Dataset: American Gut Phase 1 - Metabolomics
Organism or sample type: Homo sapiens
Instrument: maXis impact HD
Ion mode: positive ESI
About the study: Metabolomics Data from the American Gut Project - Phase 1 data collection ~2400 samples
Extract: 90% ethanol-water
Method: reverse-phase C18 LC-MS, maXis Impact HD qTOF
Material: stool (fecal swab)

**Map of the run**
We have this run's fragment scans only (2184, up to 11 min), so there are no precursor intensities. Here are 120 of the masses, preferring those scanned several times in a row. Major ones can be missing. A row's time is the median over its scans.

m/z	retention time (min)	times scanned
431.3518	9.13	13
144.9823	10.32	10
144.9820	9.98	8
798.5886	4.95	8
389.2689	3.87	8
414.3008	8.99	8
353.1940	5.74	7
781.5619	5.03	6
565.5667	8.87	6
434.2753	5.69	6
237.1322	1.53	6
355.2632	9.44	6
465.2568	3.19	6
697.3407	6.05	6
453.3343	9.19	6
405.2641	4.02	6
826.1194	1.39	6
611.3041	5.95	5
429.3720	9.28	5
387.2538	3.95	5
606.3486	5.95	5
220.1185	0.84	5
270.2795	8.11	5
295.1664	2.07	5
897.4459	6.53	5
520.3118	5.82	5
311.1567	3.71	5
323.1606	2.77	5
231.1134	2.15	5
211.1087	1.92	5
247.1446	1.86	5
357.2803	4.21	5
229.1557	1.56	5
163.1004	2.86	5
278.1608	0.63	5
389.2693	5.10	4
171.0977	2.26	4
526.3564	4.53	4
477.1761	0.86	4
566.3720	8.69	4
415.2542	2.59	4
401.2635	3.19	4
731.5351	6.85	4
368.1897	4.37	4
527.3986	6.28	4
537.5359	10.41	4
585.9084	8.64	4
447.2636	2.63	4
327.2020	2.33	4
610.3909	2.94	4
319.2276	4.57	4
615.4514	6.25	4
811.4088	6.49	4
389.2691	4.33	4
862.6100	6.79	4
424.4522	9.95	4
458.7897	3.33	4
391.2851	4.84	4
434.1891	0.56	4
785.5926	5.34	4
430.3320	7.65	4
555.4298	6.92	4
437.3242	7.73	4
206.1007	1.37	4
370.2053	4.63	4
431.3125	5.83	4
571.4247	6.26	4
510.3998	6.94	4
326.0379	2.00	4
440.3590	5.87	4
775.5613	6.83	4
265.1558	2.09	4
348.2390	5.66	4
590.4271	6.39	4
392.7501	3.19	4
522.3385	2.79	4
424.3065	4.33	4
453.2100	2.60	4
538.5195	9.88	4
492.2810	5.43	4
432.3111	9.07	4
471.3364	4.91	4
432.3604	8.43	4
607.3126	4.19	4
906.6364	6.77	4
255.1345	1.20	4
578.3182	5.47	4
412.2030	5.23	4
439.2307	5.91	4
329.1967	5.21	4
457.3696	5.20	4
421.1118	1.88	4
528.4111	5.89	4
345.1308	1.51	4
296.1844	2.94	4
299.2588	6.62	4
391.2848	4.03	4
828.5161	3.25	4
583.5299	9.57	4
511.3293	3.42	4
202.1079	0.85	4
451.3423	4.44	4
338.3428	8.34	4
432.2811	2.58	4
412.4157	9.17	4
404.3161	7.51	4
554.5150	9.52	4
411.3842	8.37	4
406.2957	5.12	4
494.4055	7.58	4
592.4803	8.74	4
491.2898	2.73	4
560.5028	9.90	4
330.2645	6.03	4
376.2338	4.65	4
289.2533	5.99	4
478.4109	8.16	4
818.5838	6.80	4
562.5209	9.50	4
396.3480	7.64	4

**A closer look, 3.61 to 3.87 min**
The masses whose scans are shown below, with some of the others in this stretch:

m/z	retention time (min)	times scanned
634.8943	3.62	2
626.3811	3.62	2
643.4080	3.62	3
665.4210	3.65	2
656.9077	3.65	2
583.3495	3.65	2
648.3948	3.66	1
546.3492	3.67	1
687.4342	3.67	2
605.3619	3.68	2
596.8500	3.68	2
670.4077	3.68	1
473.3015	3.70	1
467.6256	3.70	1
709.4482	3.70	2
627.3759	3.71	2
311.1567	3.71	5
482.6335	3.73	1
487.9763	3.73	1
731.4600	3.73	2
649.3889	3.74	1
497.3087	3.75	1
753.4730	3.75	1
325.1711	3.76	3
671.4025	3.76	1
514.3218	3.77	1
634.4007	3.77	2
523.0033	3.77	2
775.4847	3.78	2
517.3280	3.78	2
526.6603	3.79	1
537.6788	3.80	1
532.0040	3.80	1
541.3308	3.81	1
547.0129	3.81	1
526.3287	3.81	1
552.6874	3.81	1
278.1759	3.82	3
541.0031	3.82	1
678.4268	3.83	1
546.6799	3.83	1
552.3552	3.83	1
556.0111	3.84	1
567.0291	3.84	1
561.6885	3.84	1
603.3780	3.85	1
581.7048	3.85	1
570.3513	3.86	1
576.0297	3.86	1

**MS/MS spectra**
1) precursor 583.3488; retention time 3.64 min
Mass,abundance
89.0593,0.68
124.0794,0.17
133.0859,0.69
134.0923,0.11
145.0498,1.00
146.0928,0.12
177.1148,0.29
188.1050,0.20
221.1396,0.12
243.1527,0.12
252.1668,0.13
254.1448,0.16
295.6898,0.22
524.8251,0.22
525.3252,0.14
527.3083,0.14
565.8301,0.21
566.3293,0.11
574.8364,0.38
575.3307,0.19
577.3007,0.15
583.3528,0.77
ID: Small ions: 89.0593 C4H9O2+. Commonly read as 89.0593 (polyethylene glycol unit), though other structures fit. No confident formula. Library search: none.

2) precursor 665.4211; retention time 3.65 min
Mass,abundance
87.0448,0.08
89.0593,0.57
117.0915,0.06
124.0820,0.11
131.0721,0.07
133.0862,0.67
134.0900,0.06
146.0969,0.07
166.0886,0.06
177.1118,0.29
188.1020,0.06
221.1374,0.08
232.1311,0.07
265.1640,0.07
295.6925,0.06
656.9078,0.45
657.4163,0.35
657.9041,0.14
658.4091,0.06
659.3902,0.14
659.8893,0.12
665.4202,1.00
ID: Small ions: 146.0969 C10H12N+, 117.0915 C6H13O2+, 89.0593 C4H9O2+, 87.0448 C4H7O2+. Commonly read as 89.0593 (polyethylene glycol unit), though other structures fit. No confident formula. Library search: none.

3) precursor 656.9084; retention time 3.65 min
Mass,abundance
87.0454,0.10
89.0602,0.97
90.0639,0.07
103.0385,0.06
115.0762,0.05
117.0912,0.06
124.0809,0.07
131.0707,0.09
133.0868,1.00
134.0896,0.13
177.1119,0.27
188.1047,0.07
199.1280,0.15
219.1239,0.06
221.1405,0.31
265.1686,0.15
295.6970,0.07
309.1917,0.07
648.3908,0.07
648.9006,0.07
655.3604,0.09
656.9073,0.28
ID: Small ions: 133.0868 C6H13O3+, 131.0707 C6H11O3+, 115.0762 C6H11O2+, 103.0385 C4H7O3+, 89.0602 C4H9O2+. Commonly read as 133.0868 (polyethylene glycol unit), 89.0602 (polyethylene glycol unit), though other structures fit. No confident formula. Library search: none.

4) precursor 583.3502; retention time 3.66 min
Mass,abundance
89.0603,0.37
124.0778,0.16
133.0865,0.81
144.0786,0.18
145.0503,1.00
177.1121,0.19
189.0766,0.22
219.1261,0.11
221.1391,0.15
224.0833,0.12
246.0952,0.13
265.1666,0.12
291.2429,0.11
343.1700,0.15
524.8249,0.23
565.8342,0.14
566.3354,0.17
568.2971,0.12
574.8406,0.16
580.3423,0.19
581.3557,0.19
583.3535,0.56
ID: Small ions: 133.0865 C6H13O3+, 89.0603 C4H9O2+. Commonly read as 133.0865 (polyethylene glycol unit), 89.0603 (polyethylene glycol unit), though other structures fit. No confident formula. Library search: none.

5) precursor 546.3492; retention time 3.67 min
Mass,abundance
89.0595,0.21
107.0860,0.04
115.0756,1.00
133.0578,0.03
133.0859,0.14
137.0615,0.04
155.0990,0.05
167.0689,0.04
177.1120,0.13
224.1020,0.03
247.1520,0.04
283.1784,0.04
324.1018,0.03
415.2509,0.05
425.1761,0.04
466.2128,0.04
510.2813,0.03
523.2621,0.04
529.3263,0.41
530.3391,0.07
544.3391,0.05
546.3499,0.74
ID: The ion is C24H52NO12+.
Peak formulas, by exact mass:
- 89.0595 C4H9O2+
- 107.0860 C8H11+
- 115.0756 C6H11O2+
- 133.0859 C6H13O3+
- 177.1120 C8H17O4+
- 546.3499 C24H52NO12+ (precursor)

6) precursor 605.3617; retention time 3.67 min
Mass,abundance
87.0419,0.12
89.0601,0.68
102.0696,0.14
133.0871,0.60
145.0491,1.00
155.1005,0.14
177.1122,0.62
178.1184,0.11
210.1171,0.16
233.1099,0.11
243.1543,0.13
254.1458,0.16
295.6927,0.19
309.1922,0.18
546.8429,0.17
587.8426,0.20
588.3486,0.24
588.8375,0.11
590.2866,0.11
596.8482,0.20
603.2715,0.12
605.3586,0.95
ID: Small ions: 133.0871 C6H13O3+, 89.0601 C4H9O2+. Commonly read as 133.0871 (polyethylene glycol unit), 89.0601 (polyethylene glycol unit), though other structures fit. No confident formula. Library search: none.

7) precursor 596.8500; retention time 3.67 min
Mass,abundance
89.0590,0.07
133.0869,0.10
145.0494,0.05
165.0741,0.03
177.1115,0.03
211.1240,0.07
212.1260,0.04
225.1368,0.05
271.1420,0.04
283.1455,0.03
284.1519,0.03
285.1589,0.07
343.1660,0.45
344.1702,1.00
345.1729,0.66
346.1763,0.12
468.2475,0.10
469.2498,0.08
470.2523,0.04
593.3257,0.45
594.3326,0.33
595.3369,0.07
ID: Small ions: 133.0869 C6H13O3+, 89.0590 C4H9O2+. No confident formula. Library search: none.

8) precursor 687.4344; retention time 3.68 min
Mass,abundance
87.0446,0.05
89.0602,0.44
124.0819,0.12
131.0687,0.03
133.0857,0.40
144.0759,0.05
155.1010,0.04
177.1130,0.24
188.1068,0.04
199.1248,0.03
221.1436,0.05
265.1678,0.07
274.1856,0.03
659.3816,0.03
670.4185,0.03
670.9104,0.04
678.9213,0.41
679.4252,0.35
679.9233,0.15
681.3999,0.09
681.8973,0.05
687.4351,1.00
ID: Small ions: 89.0602 C4H9O2+, 87.0446 C4H7O2+. Commonly read as 89.0602 (polyethylene glycol unit), though other structures fit. No confident formula. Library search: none.

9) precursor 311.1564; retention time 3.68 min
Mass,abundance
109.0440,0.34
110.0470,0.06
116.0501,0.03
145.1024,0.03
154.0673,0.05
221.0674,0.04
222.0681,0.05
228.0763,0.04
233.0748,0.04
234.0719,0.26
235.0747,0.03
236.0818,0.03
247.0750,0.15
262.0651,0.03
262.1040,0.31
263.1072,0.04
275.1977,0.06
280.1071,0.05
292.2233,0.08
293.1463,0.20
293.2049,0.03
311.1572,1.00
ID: Ion formula probably C19H20FN2O+. This scan alone may not settle the call.

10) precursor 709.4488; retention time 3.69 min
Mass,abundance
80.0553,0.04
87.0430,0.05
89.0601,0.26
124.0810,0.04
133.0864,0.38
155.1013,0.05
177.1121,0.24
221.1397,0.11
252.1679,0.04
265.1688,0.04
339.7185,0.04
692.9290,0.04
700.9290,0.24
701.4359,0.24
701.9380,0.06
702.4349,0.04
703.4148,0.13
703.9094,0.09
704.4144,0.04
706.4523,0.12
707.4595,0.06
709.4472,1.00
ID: Ion formula probably C34H65N2O13+. Another ion of the same compound would help confirm this.

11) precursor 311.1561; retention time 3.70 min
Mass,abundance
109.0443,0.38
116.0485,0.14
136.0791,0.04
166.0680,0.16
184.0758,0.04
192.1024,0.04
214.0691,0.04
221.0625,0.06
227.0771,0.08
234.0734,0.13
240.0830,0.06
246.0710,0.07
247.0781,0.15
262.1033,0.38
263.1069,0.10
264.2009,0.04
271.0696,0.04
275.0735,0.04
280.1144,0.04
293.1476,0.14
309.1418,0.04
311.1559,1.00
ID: The ion is C19H20FN2O+. This scan alone may not settle the call.

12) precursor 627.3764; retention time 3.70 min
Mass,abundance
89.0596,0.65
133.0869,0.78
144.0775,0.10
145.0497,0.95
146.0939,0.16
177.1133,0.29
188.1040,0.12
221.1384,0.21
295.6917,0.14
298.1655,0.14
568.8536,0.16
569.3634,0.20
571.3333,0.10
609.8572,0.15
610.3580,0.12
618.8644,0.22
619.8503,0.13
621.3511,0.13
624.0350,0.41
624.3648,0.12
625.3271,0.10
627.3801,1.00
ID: Small ions: 133.0869 C6H13O3+, 89.0596 C4H9O2+. Commonly read as 133.0869 (polyethylene glycol unit), 89.0596 (polyethylene glycol unit), though other structures fit. No confident formula. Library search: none.

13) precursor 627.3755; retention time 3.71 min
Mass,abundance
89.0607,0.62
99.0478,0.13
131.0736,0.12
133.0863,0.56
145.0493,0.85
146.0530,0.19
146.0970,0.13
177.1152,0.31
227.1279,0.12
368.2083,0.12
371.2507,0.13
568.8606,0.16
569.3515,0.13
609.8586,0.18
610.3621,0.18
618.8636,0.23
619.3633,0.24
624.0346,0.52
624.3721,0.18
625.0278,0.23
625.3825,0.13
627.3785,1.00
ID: Ion formula probably C33H55O11+.

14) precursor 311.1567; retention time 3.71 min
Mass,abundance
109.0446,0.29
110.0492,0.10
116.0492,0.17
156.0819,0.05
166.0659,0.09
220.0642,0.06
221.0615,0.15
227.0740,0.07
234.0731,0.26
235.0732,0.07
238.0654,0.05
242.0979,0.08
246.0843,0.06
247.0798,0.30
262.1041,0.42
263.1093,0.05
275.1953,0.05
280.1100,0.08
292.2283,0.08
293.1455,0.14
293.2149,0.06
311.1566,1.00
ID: [M+H]+ of C19H19FN2O; best candidate, uncertain: N-desmethyl-citalopram, CNCCCC1(c2ccc(F)cc2)OCc2cc(C#N)ccc21. Class: Benzene and substituted derivatives.
Peak formulas, by exact mass:
- 109.0446 C7H6F+
- 116.0492 C8H6N+
- 227.0740 C14H10FNO+•
- 234.0731 C16H9FN+
- 238.0654 C15H9FNO+ loss of C4H11N
- 242.0979 C15H13FNO+ loss of C4H7N
- 246.0843 C18H11F+•
- 247.0798 C17H10FN+•
- 262.1041 C18H13FN+
- 293.1455 C19H18FN2+ loss of H2O
- 311.1566 C19H20FN2O+ (precursor)
Candidates for C19H19FN2O [M+H]+, with the chance of each:
- N-desmethyl-citalopram, CNCCCC1(c2ccc(F)cc2)OCc2cc(C#N)ccc21 0.53
- [C-]#[N+]c1ccc2c(c1)COC2(CCCNC)c1ccc(F)cc1 0.09
- CNCCCC1OC(c2ccc(F)cc2)c2ccc(C#N)cc21 0.04
- not listed 0.34

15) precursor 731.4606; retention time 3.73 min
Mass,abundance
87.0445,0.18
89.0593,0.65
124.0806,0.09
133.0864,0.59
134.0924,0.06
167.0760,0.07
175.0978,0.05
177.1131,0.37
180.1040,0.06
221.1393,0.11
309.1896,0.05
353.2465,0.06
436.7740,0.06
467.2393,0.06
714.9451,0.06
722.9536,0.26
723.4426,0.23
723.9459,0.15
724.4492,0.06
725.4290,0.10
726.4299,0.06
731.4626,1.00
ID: Ion formula probably C38H67O13+. This scan alone may not settle the call.
Peak formulas, by exact mass:
- 87.0445 C4H7O2+
- 89.0593 C4H9O2+
- 133.0864 C6H13O3+
- 175.0978 C8H15O4+
- 177.1131 C8H17O4+
- 221.1393 C10H21O5+
- 309.1896 C14H29O7+
- 353.2465 C24H33O2+
- 731.4626 C38H67O13+ (precursor)

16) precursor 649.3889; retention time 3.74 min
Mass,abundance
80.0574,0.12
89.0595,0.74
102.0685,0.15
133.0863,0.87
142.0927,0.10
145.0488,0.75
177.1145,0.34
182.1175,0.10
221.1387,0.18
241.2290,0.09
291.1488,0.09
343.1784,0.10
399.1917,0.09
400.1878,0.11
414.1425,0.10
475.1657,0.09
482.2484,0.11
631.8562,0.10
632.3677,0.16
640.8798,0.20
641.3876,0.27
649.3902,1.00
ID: Small ions: 133.0863 C6H13O3+, 89.0595 C4H9O2+. Commonly read as 133.0863 (polyethylene glycol unit), 89.0595 (polyethylene glycol unit), though other structures fit. No confident formula. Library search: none.

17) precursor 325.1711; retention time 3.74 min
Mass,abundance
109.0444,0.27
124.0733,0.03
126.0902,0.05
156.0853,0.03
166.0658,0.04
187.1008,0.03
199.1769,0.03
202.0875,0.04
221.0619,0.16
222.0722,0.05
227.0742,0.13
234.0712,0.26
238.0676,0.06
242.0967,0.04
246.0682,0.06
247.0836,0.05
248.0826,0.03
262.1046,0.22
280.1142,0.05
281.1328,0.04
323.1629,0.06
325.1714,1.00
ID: [M+H]+ of C20H21FN2O; best candidate, uncertain: Citalopram, CN(C)CCCC1(c2ccc(F)cc2)OCc2cc(C#N)ccc21.
Peak formulas, by exact mass:
- 109.0444 C7H6F+
- 222.0722 C15H9FN+
- 227.0742 C14H10FNO+•
- 238.0676 C15H9FNO+ loss of C5H13N
- 242.0967 C15H13FNO+ loss of C5H9N
- 262.1046 C18H13FN+
- 280.1142 C18H15FNO+ loss of C2H7N
- 281.1328 C19H18FO+ loss of CH4N2
- 325.1714 C20H22FN2O+ (precursor)
Candidates for C20H21FN2O [M+H]+, with the chance of each:
- Citalopram, CN(C)CCCC1(c2ccc(F)cc2)OCc2cc(C#N)ccc21 0.58
- not listed 0.42

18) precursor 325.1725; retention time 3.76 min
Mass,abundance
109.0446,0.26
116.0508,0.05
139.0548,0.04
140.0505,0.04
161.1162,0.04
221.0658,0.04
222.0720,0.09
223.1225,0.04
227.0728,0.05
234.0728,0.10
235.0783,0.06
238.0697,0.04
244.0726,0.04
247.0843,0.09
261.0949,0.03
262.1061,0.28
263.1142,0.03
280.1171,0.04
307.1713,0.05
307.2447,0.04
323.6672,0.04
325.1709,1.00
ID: The ion is C20H22FN2O+.

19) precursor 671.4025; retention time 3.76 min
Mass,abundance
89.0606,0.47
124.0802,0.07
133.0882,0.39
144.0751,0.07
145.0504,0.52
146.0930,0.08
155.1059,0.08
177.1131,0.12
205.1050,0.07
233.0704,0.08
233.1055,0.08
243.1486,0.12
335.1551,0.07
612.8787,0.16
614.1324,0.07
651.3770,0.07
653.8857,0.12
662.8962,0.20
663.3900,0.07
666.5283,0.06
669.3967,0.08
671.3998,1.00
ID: Small ions: 89.0606 C4H9O2+. Commonly read as 89.0606 (polyethylene glycol unit), though other structures fit. No confident formula. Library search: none.

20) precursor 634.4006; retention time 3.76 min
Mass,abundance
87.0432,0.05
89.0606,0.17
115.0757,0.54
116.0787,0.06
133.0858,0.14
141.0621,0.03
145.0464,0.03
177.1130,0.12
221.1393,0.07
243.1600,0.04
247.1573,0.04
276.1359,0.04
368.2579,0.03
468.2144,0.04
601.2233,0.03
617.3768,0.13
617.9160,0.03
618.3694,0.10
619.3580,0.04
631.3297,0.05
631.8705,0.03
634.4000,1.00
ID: Likely formula C28H56O14 ([M+NH4]+, ion C28H60NO14+).
Peak formulas, by exact mass:
- 89.0606 C4H9O2+
- 115.0757 C6H11O2+
- 133.0858 C6H13O3+
- 177.1130 C8H17O4+
- 221.1393 C10H21O5+
- 243.1600 C13H23O4+
- 617.3768 C28H57O14+ loss of NH3
- 618.3694 C27H56NO14+ loss of CH4
- 634.4000 C28H60NO14+ (precursor)
Candidates for C28H56O14 [M+NH4]+, with the chance of each:
- CCCC(=O)OCCOCCOCCOCCOCCOCCOCCOCCOCCOCCOCCOCCO 0.48
- CC(C)C(=O)OCCOCCOCCOCCOCCOCCOCCOCCOCCOCCOCCOCCO (in silico) 0.04
- not listed 0.48

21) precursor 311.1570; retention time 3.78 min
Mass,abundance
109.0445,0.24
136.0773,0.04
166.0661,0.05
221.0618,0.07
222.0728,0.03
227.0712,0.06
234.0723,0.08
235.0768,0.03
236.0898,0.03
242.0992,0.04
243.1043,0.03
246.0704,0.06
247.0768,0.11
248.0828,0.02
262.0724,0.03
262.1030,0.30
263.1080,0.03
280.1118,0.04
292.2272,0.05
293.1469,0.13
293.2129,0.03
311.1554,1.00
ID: [M+H]+ of C19H19FN2O; best candidate, uncertain: N-desmethyl-citalopram, CNCCCC1(c2ccc(F)cc2)OCc2cc(C#N)ccc21. This scan alone may not settle the call.
Peak formulas, by exact mass:
- 109.0445 C7H6F+
- 222.0728 C15H9FN+ loss of C4H11NO
- 234.0723 C16H9FN+
- 242.0992 C15H13FNO+ loss of C4H7N
- 262.1030 C18H13FN+
- 293.1469 C19H18FN2+ loss of H2O
- 311.1554 C19H20FN2O+ (precursor)
Candidates for C19H19FN2O [M+H]+, with the chance of each:
- N-desmethyl-citalopram, CNCCCC1(c2ccc(F)cc2)OCc2cc(C#N)ccc21 0.54
- [C-]#[N+]c1ccc2c(c1)COC2(CCCNC)c1ccc(F)cc1 0.11
- not listed 0.35

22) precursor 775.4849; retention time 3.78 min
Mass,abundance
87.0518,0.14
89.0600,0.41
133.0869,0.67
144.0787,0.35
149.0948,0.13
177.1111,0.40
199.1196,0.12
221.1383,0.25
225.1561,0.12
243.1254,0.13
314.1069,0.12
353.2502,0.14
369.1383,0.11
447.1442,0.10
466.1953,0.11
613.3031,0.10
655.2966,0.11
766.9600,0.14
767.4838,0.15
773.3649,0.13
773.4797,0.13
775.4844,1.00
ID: Small ions: 133.0869 C6H13O3+, 89.0600 C4H9O2+. Commonly read as 133.0869 (polyethylene glycol unit), 89.0600 (polyethylene glycol unit), though other structures fit. No confident formula. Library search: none.

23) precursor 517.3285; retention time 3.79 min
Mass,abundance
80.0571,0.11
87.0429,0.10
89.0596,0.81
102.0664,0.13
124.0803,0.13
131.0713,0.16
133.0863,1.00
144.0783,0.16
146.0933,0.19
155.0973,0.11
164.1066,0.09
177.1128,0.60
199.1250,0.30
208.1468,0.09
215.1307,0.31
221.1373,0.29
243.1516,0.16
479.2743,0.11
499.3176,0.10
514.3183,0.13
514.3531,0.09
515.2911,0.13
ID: Small ions: 133.0863 C6H13O3+, 131.0713 C6H11O3+, 89.0596 C4H9O2+. Commonly read as 133.0863 (polyethylene glycol unit), 89.0596 (polyethylene glycol unit), though other structures fit. No confident formula. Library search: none.

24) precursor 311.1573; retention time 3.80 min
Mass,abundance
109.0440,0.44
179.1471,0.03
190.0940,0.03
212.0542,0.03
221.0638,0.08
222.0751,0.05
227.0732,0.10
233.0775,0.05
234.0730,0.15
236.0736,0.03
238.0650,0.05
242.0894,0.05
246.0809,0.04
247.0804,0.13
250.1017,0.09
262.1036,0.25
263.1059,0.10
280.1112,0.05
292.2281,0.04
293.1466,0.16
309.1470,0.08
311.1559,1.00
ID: [M+H]+ of C19H19FN2O; best candidate, uncertain: N-desmethyl-citalopram, CNCCCC1(c2ccc(F)cc2)OCc2cc(C#N)ccc21. Class: Benzene and substituted derivatives.
Peak formulas, by exact mass:
- 109.0440 C7H6F+
- 221.0638 C15H8FN+•
- 233.0775 C17H10F+
- 234.0730 C16H9FN+
- 247.0804 C17H10FN+•
- 262.1036 C18H13FN+
- 293.1466 C19H18FN2+ loss of H2O
- 311.1559 C19H20FN2O+ (precursor)
Candidates for C19H19FN2O [M+H]+, with the chance of each:
- N-desmethyl-citalopram, CNCCCC1(c2ccc(F)cc2)OCc2cc(C#N)ccc21 0.58
- [C-]#[N+]c1ccc2c(c1)COC2(CCCNC)c1ccc(F)cc1 0.14
- not listed 0.28

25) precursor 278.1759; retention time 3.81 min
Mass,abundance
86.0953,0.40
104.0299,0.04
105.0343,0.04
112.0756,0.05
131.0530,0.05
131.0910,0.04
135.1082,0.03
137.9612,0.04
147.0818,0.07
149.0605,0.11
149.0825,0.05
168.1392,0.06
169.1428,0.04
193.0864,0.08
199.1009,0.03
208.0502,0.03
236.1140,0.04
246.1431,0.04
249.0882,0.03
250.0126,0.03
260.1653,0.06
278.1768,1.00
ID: Likely formula C16H23NO3 ([M+H]+, ion C16H24NO3+).

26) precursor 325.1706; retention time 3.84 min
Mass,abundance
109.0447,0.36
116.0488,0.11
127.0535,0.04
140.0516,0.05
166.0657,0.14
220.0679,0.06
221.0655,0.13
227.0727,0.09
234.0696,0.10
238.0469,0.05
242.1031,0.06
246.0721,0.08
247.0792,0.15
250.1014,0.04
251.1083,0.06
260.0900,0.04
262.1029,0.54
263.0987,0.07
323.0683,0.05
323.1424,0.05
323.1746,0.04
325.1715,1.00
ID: Likely Citalopram, CN(C)CCCC1(c2ccc(F)cc2)OCc2cc(C#N)ccc21 (C20H21FN2O, [M+H]+). Class: Benzene and substituted derivatives.
Peak formulas, by exact mass:
- 109.0447 C7H6F+ fluorobenzyl
- 116.0488 C8H6N+
- 140.0516 C7H7FNO+
- 220.0679 C16H9F+•
- 247.0792 C17H10FN+•
- 262.1029 C18H13FN+
- 263.0987 C17H12FN2+
- 325.1715 C20H22FN2O+ (precursor)
Candidates for C20H21FN2O [M+H]+, with the chance of each:
- Citalopram, CN(C)CCCC1(c2ccc(F)cc2)OCc2cc(C#N)ccc21 0.83
- not listed 0.17

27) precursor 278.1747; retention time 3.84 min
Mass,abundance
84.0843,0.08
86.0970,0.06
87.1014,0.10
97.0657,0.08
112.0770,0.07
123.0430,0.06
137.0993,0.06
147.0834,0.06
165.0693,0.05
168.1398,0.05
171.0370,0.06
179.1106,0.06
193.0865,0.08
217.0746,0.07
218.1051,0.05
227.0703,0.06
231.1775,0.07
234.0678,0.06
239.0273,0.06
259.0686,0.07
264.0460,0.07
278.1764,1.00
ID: Likely formula C16H23NO3 ([M+H]+, ion C16H24NO3+).

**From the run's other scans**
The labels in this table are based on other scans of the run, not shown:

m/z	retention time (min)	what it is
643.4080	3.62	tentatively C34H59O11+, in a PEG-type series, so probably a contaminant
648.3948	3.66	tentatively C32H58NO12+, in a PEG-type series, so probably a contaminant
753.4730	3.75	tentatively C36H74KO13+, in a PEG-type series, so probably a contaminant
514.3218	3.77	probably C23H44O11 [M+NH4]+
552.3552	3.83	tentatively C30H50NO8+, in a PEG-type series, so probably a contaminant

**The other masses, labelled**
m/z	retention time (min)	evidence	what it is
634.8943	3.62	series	likely a PEG-type polymer or detergent, in a series 44.026 Da apart in neutral mass
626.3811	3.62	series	likely a PEG-type polymer or detergent, in a series 44.026 Da apart in neutral mass
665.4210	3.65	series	likely a PEG-type polymer or detergent, in a series 44.026 Da apart in neutral mass
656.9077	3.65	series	likely a PEG-type polymer or detergent, in a series 44.026 Da apart in neutral mass
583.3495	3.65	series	likely a PEG-type polymer or detergent, in a series 44.026 Da apart in neutral mass
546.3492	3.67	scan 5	C24H52NO12+
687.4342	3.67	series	likely a PEG-type polymer or detergent, in a series 44.026 Da apart in neutral mass
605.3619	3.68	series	likely a PEG-type polymer or detergent, in a series 44.026 Da apart in neutral mass
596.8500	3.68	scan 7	not assigned
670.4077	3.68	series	likely a PEG-type polymer or detergent, in a series 44.026 Da apart in neutral mass
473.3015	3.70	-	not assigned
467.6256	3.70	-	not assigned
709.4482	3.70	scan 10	tentatively C34H65N2O13+
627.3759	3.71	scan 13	tentatively C33H55O11+, in a PEG-type series, so probably a contaminant
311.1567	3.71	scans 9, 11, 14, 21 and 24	tentatively N-desmethyl-citalopram, C19H19FN2O [M+H]+
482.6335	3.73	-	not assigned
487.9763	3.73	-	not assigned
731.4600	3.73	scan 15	tentatively C38H67O13+, in a PEG-type series, so probably a contaminant
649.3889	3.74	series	likely a PEG-type polymer or detergent, in a series 44.026 Da apart in neutral mass
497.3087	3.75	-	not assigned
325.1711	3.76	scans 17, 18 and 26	likely Citalopram, C20H21FN2O [M+H]+
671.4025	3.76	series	likely a PEG-type polymer or detergent, in a series 44.026 Da apart in neutral mass
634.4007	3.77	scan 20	probably C28H56O14 [M+NH4]+
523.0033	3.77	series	likely a PEG-type polymer or detergent, in a series 44.026 Da apart in neutral mass
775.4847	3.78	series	likely a PEG-type polymer or detergent, in a series 44.026 Da apart in neutral mass
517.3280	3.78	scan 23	not assigned
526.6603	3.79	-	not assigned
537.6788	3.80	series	likely a PEG-type polymer or detergent, in a series 44.026 Da apart in neutral mass
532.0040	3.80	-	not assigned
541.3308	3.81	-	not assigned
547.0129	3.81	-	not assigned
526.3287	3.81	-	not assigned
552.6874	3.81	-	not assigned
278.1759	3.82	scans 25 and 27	probably C16H23NO3 [M+H]+
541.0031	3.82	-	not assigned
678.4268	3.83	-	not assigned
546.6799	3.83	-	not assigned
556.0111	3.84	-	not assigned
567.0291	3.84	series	likely a PEG-type polymer or detergent, in a series 44.026 Da apart in neutral mass
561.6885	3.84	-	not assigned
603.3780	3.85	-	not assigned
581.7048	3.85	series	likely a PEG-type polymer or detergent, in a series 44.026 Da apart in neutral mass
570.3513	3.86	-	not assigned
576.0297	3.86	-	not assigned